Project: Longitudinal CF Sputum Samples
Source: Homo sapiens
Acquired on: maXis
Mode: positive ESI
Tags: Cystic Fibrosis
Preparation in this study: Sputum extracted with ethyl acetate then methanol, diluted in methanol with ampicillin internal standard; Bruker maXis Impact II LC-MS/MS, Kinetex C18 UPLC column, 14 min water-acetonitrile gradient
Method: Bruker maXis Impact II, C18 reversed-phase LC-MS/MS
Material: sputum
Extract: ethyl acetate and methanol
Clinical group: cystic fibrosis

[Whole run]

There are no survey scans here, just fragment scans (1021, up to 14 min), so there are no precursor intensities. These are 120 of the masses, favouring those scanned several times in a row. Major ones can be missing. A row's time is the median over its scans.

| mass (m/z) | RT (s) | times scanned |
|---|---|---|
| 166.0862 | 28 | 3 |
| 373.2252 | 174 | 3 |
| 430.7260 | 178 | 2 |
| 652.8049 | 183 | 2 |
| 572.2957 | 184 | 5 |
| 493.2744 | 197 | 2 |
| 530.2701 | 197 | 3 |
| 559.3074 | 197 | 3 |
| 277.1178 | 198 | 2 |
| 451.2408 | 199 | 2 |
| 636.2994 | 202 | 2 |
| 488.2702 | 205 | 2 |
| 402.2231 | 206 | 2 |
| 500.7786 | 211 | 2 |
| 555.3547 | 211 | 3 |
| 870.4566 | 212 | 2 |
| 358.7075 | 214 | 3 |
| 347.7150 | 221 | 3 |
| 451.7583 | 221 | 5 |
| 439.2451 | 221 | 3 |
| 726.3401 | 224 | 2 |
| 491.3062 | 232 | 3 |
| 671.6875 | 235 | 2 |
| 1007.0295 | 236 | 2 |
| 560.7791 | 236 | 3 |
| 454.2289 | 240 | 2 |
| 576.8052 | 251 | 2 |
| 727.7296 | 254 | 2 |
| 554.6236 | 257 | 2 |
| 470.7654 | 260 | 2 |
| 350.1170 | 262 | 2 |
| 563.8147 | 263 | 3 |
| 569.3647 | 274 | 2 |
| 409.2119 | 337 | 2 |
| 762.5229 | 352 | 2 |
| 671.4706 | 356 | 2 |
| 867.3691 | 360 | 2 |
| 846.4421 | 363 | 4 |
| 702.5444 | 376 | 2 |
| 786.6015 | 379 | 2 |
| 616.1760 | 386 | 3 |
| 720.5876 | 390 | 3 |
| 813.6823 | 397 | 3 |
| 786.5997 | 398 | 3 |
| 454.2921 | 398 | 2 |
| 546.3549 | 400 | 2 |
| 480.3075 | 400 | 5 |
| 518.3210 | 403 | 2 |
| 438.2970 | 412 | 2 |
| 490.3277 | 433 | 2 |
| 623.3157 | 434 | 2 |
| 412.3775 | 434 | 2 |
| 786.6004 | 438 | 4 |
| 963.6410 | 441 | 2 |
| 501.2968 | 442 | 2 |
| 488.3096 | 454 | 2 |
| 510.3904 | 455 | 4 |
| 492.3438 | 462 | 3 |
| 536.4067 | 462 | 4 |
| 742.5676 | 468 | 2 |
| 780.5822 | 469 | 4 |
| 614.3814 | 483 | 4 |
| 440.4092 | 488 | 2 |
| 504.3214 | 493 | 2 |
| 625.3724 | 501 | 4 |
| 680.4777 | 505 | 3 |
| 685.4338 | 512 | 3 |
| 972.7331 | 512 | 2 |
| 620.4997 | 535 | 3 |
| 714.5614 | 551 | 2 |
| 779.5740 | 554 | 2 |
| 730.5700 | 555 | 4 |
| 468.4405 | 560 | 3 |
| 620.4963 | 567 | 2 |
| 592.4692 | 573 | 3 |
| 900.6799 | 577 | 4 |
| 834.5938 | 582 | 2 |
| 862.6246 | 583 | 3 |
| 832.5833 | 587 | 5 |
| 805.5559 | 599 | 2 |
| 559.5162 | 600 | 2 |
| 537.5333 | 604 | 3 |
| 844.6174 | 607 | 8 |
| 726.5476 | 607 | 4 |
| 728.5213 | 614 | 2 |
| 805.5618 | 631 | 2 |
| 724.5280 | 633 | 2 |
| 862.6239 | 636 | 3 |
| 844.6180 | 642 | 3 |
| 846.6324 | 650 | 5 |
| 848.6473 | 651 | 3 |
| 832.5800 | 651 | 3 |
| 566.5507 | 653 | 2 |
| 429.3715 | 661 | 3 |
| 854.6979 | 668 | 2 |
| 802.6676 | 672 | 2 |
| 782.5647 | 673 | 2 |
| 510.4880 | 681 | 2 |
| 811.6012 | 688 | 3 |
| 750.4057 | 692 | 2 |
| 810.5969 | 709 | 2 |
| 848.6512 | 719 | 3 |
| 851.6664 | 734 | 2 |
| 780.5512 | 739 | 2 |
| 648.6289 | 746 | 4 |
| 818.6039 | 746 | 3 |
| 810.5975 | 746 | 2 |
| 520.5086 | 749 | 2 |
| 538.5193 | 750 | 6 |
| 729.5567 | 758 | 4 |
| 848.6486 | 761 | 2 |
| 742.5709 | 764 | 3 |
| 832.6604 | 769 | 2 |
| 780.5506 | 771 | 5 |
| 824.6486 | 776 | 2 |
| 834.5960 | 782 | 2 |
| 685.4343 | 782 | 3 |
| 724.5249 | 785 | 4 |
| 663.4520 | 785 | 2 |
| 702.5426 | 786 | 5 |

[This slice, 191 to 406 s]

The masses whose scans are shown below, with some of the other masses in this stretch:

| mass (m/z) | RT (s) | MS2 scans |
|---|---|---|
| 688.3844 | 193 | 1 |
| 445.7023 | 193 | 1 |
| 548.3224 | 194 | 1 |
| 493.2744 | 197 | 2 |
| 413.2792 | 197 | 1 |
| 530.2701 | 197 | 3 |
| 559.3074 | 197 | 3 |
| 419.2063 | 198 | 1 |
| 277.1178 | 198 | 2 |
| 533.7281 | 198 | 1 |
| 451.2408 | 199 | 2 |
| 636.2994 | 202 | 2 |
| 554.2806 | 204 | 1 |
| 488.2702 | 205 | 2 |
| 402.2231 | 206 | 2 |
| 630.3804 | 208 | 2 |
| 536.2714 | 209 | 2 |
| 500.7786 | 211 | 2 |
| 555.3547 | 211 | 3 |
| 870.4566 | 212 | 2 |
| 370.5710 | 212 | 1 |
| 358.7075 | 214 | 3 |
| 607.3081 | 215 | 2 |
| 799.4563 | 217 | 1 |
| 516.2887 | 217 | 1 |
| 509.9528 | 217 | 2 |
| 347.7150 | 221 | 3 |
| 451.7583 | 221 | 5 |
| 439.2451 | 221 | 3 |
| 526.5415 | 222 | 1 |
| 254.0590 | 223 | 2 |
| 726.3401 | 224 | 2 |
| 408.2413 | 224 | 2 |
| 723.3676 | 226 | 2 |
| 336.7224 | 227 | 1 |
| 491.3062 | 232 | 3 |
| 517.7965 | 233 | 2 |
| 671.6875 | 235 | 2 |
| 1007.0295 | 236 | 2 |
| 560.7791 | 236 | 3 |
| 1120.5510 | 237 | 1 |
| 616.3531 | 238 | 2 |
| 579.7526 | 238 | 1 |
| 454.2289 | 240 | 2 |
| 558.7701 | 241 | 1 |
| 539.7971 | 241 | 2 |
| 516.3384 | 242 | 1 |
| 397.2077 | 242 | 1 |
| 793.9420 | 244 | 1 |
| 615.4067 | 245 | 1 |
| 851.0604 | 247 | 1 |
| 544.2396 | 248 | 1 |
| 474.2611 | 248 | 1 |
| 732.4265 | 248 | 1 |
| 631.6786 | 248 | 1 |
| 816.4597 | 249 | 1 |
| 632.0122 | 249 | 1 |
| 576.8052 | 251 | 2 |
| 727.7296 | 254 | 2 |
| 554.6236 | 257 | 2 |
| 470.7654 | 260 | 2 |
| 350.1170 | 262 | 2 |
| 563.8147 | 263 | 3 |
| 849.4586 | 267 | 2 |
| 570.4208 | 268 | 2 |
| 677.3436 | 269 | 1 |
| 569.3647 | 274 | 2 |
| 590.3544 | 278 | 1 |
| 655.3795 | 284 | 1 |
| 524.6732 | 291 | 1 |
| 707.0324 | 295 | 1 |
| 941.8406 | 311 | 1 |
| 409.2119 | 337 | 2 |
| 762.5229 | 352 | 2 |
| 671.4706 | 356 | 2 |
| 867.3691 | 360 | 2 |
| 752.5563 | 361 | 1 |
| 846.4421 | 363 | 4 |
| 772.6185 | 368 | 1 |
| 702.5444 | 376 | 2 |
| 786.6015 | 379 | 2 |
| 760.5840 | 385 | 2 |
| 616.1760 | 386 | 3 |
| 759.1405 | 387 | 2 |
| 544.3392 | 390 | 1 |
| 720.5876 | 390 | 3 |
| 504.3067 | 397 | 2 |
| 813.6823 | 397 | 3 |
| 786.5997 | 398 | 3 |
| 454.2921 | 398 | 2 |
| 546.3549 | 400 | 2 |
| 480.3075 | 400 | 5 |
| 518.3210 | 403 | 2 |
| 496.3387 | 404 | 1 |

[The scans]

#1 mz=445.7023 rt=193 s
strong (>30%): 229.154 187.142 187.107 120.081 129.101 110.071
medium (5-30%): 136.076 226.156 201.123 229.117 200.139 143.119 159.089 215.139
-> Small ions: 143.119 C7H15N2O+, 136.076 C8H10NO+, 120.081 C8H10N+, 110.071 C5H8N3+. Possible markers: 136.076 (tyrosine immonium), 120.081 (phenylalanine immonium), 110.071 (histidine immonium).

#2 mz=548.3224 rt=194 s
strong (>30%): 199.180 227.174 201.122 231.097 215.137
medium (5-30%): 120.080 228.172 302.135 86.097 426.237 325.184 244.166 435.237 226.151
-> Small ions: 120.080 C8H10N+, 86.097 C5H12N+. Possible markers: 120.080 (phenylalanine immonium), 86.097 (leucine or isoleucine immonium).

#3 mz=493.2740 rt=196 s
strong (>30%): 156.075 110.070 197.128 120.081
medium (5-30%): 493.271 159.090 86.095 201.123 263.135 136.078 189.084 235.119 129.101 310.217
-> Small ions: 120.081 C8H10N+, 110.070 C5H8N3+. Possible markers: 120.081 (phenylalanine immonium), 110.070 (histidine immonium).

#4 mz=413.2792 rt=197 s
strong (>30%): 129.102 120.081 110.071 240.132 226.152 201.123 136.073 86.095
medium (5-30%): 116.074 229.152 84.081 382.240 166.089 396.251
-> Ion formula probably C25H37N2O3+.

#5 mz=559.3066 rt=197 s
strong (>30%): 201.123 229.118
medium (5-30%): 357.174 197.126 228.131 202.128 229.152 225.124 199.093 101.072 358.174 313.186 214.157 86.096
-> Ion formula probably C24H43N6O9+. This scan alone may not settle the call.
Peak formulas, by exact mass: m/z 228.131 C5H18N5O5+ | m/z 225.124 C11H17N2O3+ | m/z 201.123 C9H17N2O3+ | m/z 197.126 C8H15N5O+• | m/z 86.096 C5H12N+

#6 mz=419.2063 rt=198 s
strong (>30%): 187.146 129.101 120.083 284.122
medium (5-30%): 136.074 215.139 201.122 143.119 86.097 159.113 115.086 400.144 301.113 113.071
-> Small ions: 143.119 C7H15N2O+, 115.086 C5H11N2O+, 113.071 C5H9N2O+, 86.097 C5H12N+. Possible markers: 86.097 (leucine or isoleucine immonium).

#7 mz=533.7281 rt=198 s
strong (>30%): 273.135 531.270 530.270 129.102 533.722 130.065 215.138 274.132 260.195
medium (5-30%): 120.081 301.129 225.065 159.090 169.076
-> Small ions: 130.065 C9H8N+, 120.081 C8H10N+. Possible markers: 130.065 (indole methylene), 120.081 (phenylalanine immonium).

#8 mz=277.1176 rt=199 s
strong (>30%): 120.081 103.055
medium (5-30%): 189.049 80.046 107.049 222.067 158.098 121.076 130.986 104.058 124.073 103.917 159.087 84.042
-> Likely formula C14H16N2O4 ([M+H]+, ion C14H17N2O4+). Likely class: Carboxylic acids and derivatives.
Peak formulas, by exact mass: m/z 121.076 C7H9N2+ | m/z 120.081 C8H10N+ | m/z 107.049 C7H7O+

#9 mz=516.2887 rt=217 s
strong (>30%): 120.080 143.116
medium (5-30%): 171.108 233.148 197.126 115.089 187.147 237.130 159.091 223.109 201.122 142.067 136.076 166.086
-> Small ions: 159.091 C10H11N2+, 136.076 C8H10NO+, 120.080 C8H10N+. Possible markers: 159.091 (tryptophan immonium), 136.076 (tyrosine immonium), 120.080 (phenylalanine immonium).

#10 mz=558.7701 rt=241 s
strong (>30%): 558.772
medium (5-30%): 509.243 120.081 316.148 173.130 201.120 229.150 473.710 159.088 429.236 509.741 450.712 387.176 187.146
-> Small ions: 120.081 C8H10N+. Possible markers: 120.081 (phenylalanine immonium).

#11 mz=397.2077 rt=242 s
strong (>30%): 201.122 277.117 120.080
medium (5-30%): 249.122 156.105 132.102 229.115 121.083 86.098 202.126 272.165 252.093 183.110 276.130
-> Ion formula probably C18H29N4O6+.
Peak formulas, by exact mass: m/z 277.117 C14H17N2O4+ | m/z 272.165 C17H22NO2+ | m/z 249.122 C13H17N2O3+ | m/z 229.115 C5H17N4O6+ | m/z 201.122 C9H17N2O3+ | m/z 132.102 C6H14NO2+ | m/z 120.080 C8H10N+

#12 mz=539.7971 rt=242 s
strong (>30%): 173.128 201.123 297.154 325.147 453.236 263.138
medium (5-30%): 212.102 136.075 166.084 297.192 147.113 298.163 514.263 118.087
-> Small ions: 118.087 C5H12NO2+.

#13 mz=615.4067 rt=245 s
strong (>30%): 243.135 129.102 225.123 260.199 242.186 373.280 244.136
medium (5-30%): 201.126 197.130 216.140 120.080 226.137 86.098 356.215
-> Ion formula probably C29H55N6O8+.
Peak formulas, by exact mass: m/z 373.280 C18H37N4O4+ | m/z 260.199 C17H26NO+ | m/z 243.135 C12H15N6+ | m/z 242.186 C12H24N3O2+ | m/z 225.123 C11H17N2O3+ | m/z 201.126 C14H17O+ | m/z 129.102 C6H13N2O+ | m/z 120.080 C8H10N+

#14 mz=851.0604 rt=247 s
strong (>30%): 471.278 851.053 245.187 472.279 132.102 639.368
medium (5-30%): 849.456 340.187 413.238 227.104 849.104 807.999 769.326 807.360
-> Small ions: 132.102 C6H14NO2+.

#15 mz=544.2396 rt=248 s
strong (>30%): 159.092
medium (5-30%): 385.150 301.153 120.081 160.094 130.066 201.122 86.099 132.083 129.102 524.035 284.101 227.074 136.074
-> Ion formula probably C26H34N5O8+.
Peak formulas, by exact mass: m/z 385.150 C19H21N4O5+ | m/z 201.122 C9H17N2O3+ | m/z 159.092 C10H11N2+ | m/z 130.066 C9H8N+ | m/z 129.102 C6H13N2O+ | m/z 120.081 C8H10N+

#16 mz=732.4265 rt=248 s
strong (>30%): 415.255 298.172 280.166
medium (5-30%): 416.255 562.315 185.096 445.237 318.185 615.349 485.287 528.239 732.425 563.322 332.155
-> Likely formula C36H57N7O9 ([M+H]+, ion C36H58N7O9+). This scan alone may not settle the call.
Peak formulas, by exact mass: m/z 732.425 precursor | m/z 563.322 C31H47O9+ | m/z 528.239 C21H34N7O9+ | m/z 445.237 C18H33N6O7+ | m/z 415.255 C19H35N4O6+ | m/z 332.155 C12H22N5O6+ | m/z 318.185 C22H24NO+ | m/z 298.172 C9H24N5O6+ | m/z 185.096 C13H13O+

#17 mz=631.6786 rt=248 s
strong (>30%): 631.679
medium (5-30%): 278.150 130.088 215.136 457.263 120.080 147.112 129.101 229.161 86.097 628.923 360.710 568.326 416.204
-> Small ions: 147.112 C6H15N2O2+, 86.097 C5H12N+. Possible markers: 86.097 (leucine or isoleucine immonium).

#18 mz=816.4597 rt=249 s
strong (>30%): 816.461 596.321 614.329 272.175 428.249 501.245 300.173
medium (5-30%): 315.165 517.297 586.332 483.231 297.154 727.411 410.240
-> Ion formula probably C39H62N9O10+.
Peak formulas, by exact mass: m/z 816.461 precursor | m/z 727.411 C36H55N8O8+ (loss of C3H7NO2) | m/z 272.175 C16H22N3O+

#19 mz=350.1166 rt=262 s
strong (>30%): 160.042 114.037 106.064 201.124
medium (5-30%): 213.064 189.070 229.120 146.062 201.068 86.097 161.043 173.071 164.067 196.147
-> Likely Ampicillin, CC1(C)SC2C(NC(=O)C(N)c3ccccc3)C(=O)N2C1C(=O)O or a close isomer (C16H19N3O4S, [M+H]+).
Structure candidates for C16H19N3O4S [M+H]+, most likely first: Ampicillin, CC1(C)SC2C(NC(=O)C(N)c3ccccc3)C(=O)N2C1C(=O)O 0.48 | CC1(C)SC(=O)C(NC(=O)C(N)c2ccccc2)=CNC1C(=O)O 0.09 | CC1(C)SC2C(C(=O)O)N=C(C(N)c3ccccc3)N2C1C(=O)O 0.06 | CC1(C(=O)O)CSC2C(NC(=O)C(N)c3ccccc3)C(=O)N2C1 0.03 | none of these 0.34
Peak formulas, by exact mass: m/z 229.120 C13H15N3O+• | m/z 201.068 C8H13N2O2S+ | m/z 173.071 C10H9N2O+ | m/z 160.042 C6H10NO2S+ | m/z 114.037 C5H8NS+ | m/z 106.064 C7H8N+ | m/z 86.097 C5H12N+

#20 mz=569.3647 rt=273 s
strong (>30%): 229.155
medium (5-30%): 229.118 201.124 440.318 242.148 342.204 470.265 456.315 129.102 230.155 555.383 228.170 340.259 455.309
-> Ion formula probably C27H49N6O7+. This scan alone may not settle the call.
Peak formulas, by exact mass: m/z 456.315 C22H42N5O5+ | m/z 455.309 C24H43N2O6+ | m/z 342.204 C18H30O6+• | m/z 340.259 C18H34N3O3+ | m/z 229.155 C11H21N2O3+ | m/z 229.118 C10H17N2O4+ | m/z 228.170 C11H22N3O2+ | m/z 129.102 C6H13N2O+

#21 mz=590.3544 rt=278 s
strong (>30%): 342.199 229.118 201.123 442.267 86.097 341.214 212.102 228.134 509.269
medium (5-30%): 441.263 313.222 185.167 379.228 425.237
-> Small ions: 86.097 C5H12N+. Possible markers: 86.097 (leucine or isoleucine immonium).

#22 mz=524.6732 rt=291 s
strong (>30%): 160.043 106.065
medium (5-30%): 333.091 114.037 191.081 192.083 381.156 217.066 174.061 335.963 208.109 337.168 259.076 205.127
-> Small ions: 106.065 C7H8N+.

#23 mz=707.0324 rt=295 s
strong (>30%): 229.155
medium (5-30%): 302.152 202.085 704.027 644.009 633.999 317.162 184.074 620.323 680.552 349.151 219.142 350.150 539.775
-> Unknown.

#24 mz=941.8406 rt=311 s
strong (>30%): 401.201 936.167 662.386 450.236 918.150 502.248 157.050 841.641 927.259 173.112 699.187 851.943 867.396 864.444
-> Ion formula probably C60H110NO6+. What was isolated is the M+1 isotope of that ion.

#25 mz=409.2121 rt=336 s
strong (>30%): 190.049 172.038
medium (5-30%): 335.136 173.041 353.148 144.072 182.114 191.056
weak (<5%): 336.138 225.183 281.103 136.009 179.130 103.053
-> Ion formula probably C24H29N2O4+. This scan alone may not settle the call.
Peak formulas, by exact mass: m/z 353.148 C20H21N2O4+ (loss of C4H8) | m/z 335.136 C20H19N2O3+ (loss of C4H10O) | m/z 190.049 C10H8NO3+ | m/z 172.038 C10H6NO2+

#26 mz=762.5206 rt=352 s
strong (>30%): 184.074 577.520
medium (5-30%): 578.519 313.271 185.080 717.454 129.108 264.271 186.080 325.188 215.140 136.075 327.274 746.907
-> Unknown.

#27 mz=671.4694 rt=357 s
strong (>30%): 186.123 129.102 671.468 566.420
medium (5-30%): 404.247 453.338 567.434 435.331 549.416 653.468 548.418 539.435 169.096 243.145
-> Likely formula C33H62N6O8 ([M+H]+, ion C33H63N6O8+).
Peak formulas, by exact mass: m/z 671.468 precursor | m/z 548.418 C30H54N5O4+ | m/z 539.435 C26H59N4O7+ | m/z 243.145 C10H19N4O3+ | m/z 186.123 C8H16N3O2+ | m/z 169.096 C8H13N2O2+ | m/z 129.102 C6H13N2O+

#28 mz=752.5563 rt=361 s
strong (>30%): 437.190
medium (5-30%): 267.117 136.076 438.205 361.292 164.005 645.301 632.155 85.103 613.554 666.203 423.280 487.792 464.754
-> Ion formula probably C43H79NO7P+. This scan alone may not settle the call. Some main peaks are unassigned, so the spectrum may be mixed.

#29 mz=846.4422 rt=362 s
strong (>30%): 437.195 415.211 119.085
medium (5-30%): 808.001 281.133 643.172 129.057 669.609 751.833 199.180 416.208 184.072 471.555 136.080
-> [2M+NH4]+ of C24H30O6; a weak lead is Austinoneol, C=C1C2(C)CC3=C(C)C4(C=CC(=O)OC4(C)C)CCC3(C)C1(C(=O)OC)C(=O)C2O or something close to it. This ion alone may not settle the call.
Peak formulas, by exact mass: m/z 437.195 C26H29O6+ | m/z 416.208 C23H30NO6+ | m/z 415.211 C24H31O6+ | m/z 281.133 C22H17+ | m/z 119.085 C9H11+

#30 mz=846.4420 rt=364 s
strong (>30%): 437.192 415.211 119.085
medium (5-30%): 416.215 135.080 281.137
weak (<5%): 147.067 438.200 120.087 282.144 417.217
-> Likely formula C24H30O6 ([2M+NH4]+, ion C48H64NO12+). This ion alone may not settle the call.
Peak formulas, by exact mass: m/z 437.192 C26H29O6+ | m/z 415.211 C24H31O6+ | m/z 281.137 C15H21O5+ | m/z 135.080 C9H11O+ | m/z 119.085 C9H11+

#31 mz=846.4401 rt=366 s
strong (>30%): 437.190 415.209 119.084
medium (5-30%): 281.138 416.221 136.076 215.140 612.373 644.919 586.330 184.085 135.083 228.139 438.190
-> Ion formula probably C48H64NO12+. This ion alone may not settle the call.
Peak formulas, by exact mass: m/z 612.373 C32H54NO10+ | m/z 438.190 C25H28NO6+ | m/z 437.190 C33H25O+ | m/z 416.221 C27H30NO3+ | m/z 415.209 C24H31O6+ | m/z 281.138 C15H21O5+ | m/z 136.076 C8H10NO+

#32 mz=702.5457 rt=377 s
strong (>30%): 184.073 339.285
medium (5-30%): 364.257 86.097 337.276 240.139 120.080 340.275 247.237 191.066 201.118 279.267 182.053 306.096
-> Ion formula probably C39H77NO7P+. Likely class: Glycerophospholipids. This scan alone may not settle the call.
Peak formulas, by exact mass: m/z 337.276 C24H35N+• | m/z 279.267 C19H35O+ | m/z 240.139 C16H18NO+ | m/z 120.080 C8H10N+ | m/z 86.097 C5H12N+

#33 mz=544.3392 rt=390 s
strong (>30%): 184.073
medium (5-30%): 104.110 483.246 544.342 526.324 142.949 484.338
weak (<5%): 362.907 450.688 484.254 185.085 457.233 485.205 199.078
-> Likely formula C28H50NO7P ([M+H]+, ion C28H51NO7P+). Likely class: Glycerophospholipids.
Peak formulas, by exact mass: m/z 544.342 precursor | m/z 457.233 C23H38O7P+ (loss of C5H13N)

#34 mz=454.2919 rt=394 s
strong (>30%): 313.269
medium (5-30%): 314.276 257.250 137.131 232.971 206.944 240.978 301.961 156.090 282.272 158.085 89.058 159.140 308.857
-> The ion is C21H45NO7P+.

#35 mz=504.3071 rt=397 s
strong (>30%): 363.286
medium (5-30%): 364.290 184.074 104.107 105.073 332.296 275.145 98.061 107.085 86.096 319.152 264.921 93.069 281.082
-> The ion is C25H47NO7P+.

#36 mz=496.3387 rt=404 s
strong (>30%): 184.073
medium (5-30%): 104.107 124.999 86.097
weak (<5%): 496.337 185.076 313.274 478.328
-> LPC 16:0, C24H50NO7P, [M+H]+; lysophosphatidylcholine by its class-specific fragments.
Peak formulas, by exact mass: m/z 496.337 precursor | m/z 124.999 C2H6O4P+ | m/z 104.107 C5H14NO+ | m/z 86.097 C5H12N+

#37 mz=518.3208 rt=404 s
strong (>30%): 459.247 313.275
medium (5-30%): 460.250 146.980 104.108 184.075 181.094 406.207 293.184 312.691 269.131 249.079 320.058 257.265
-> Appears at about the same time as scan 36, and together they fit one molecule, C24H50NO7P, as [M+H]+ there and [M+Na]+ here. Likely the lipid LPC 16:0 (C24H50NO7P, [M+Na]+).
Peak formulas, by exact mass: m/z 459.247 C21H41NaO7P+ (loss of C3H9N) | m/z 313.275 C19H37O3+

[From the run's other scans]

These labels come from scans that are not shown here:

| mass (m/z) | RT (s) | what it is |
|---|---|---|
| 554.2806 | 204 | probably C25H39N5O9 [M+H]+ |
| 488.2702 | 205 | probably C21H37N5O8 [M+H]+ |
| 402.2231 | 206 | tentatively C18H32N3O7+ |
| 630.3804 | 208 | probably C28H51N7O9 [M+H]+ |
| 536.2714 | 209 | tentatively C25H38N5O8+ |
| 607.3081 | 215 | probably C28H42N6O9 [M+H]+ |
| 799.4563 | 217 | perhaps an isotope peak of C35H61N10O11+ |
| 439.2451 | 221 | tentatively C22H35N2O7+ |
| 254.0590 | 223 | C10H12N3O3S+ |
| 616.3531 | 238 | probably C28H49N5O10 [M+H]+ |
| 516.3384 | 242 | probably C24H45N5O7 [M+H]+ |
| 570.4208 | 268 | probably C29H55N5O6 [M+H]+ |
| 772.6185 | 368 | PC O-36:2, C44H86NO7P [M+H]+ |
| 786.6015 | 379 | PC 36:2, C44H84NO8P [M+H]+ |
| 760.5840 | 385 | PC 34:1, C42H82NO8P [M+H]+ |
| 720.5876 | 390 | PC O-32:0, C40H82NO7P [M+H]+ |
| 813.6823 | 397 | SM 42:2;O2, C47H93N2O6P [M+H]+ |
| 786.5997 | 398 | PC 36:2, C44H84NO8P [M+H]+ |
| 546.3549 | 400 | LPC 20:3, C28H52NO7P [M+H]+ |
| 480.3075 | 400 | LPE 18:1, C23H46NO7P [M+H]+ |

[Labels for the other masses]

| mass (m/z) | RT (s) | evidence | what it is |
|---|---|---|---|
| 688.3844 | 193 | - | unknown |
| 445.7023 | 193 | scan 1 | unknown |
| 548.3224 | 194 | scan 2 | unknown |
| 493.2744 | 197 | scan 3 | unknown |
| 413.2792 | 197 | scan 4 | tentatively C25H37N2O3+ |
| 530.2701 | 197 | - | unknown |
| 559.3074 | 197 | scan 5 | tentatively C24H43N6O9+ |
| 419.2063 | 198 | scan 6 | unknown |
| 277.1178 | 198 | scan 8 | probably C14H16N2O4 [M+H]+ |
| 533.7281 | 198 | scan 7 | unknown |
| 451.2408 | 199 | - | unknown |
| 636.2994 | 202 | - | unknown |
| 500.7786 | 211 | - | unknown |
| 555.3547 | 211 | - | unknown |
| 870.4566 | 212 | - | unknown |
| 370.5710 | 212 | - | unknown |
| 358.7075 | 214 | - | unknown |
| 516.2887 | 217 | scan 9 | unknown |
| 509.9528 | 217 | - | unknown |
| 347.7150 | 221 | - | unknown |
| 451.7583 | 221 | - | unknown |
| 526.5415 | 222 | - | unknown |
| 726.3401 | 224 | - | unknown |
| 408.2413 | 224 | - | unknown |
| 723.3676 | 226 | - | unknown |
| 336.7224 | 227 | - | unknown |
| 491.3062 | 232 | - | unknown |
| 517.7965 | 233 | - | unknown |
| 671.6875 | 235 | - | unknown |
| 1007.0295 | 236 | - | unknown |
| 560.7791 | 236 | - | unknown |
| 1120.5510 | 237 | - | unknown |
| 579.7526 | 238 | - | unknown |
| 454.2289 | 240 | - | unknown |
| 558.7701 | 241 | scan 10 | unknown |
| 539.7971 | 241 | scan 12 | unknown |
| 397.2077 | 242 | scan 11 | tentatively C18H29N4O6+ |
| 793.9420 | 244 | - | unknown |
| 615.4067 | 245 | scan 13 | tentatively C29H55N6O8+ |
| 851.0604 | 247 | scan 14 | unknown |
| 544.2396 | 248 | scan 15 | tentatively C26H34N5O8+ |
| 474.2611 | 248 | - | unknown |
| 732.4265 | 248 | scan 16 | probably C36H57N7O9 [M+H]+ |
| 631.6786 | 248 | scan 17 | unknown |
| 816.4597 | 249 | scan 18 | tentatively C39H62N9O10+ |
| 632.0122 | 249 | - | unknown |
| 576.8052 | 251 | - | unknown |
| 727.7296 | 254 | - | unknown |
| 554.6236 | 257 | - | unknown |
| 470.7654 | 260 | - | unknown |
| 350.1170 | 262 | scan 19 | likely Ampicillin or an isomer, C16H19N3O4S [M+H]+ |
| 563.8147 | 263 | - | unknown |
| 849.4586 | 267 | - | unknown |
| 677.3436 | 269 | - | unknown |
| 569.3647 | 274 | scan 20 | tentatively C27H49N6O7+ |
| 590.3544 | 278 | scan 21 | unknown |
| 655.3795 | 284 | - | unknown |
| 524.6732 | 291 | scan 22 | unknown |
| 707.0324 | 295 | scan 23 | unknown |
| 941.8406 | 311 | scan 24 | perhaps an isotope peak of C60H110NO6+ |
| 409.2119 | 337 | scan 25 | tentatively C24H29N2O4+ |
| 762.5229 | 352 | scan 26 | unknown |
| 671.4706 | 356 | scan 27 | probably C33H62N6O8 [M+H]+ |
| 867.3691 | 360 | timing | probably [2M+K]+ of the molecule that gives 846.4421 (tentatively Austinoneol or an isomer) |
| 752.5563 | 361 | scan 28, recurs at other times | tentatively C43H79NO7P+ (the spectrum may be mixed) (perhaps background, or a peak's tail) |
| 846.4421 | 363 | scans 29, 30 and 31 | tentatively Austinoneol or an isomer, C24H30O6 [2M+NH4]+ |
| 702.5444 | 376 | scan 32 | tentatively C39H77NO7P+ |
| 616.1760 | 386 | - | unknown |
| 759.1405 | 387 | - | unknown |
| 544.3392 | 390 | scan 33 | probably C28H50NO7P [M+H]+ |
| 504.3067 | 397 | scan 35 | probably C25H47NO7P+ |
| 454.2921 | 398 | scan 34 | probably C21H45NO7P+ |
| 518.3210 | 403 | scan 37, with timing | probably [M+Na]+ of the molecule that gives 496.3387 (LPC 16:0) |
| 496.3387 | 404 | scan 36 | LPC 16:0, C24H50NO7P [M+H]+ |

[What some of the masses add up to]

- At 363 s, 2 masses probably come from one molecule, tentatively Austinoneol or an isomer (C24H30O6): 846.4421 [2M+NH4]+ and 867.3691 [2M+K]+.
- At 404 s, 2 masses probably come from one molecule, LPC 16:0 (C24H50NO7P): 496.3387 [M+H]+ and 518.3210 [M+Na]+.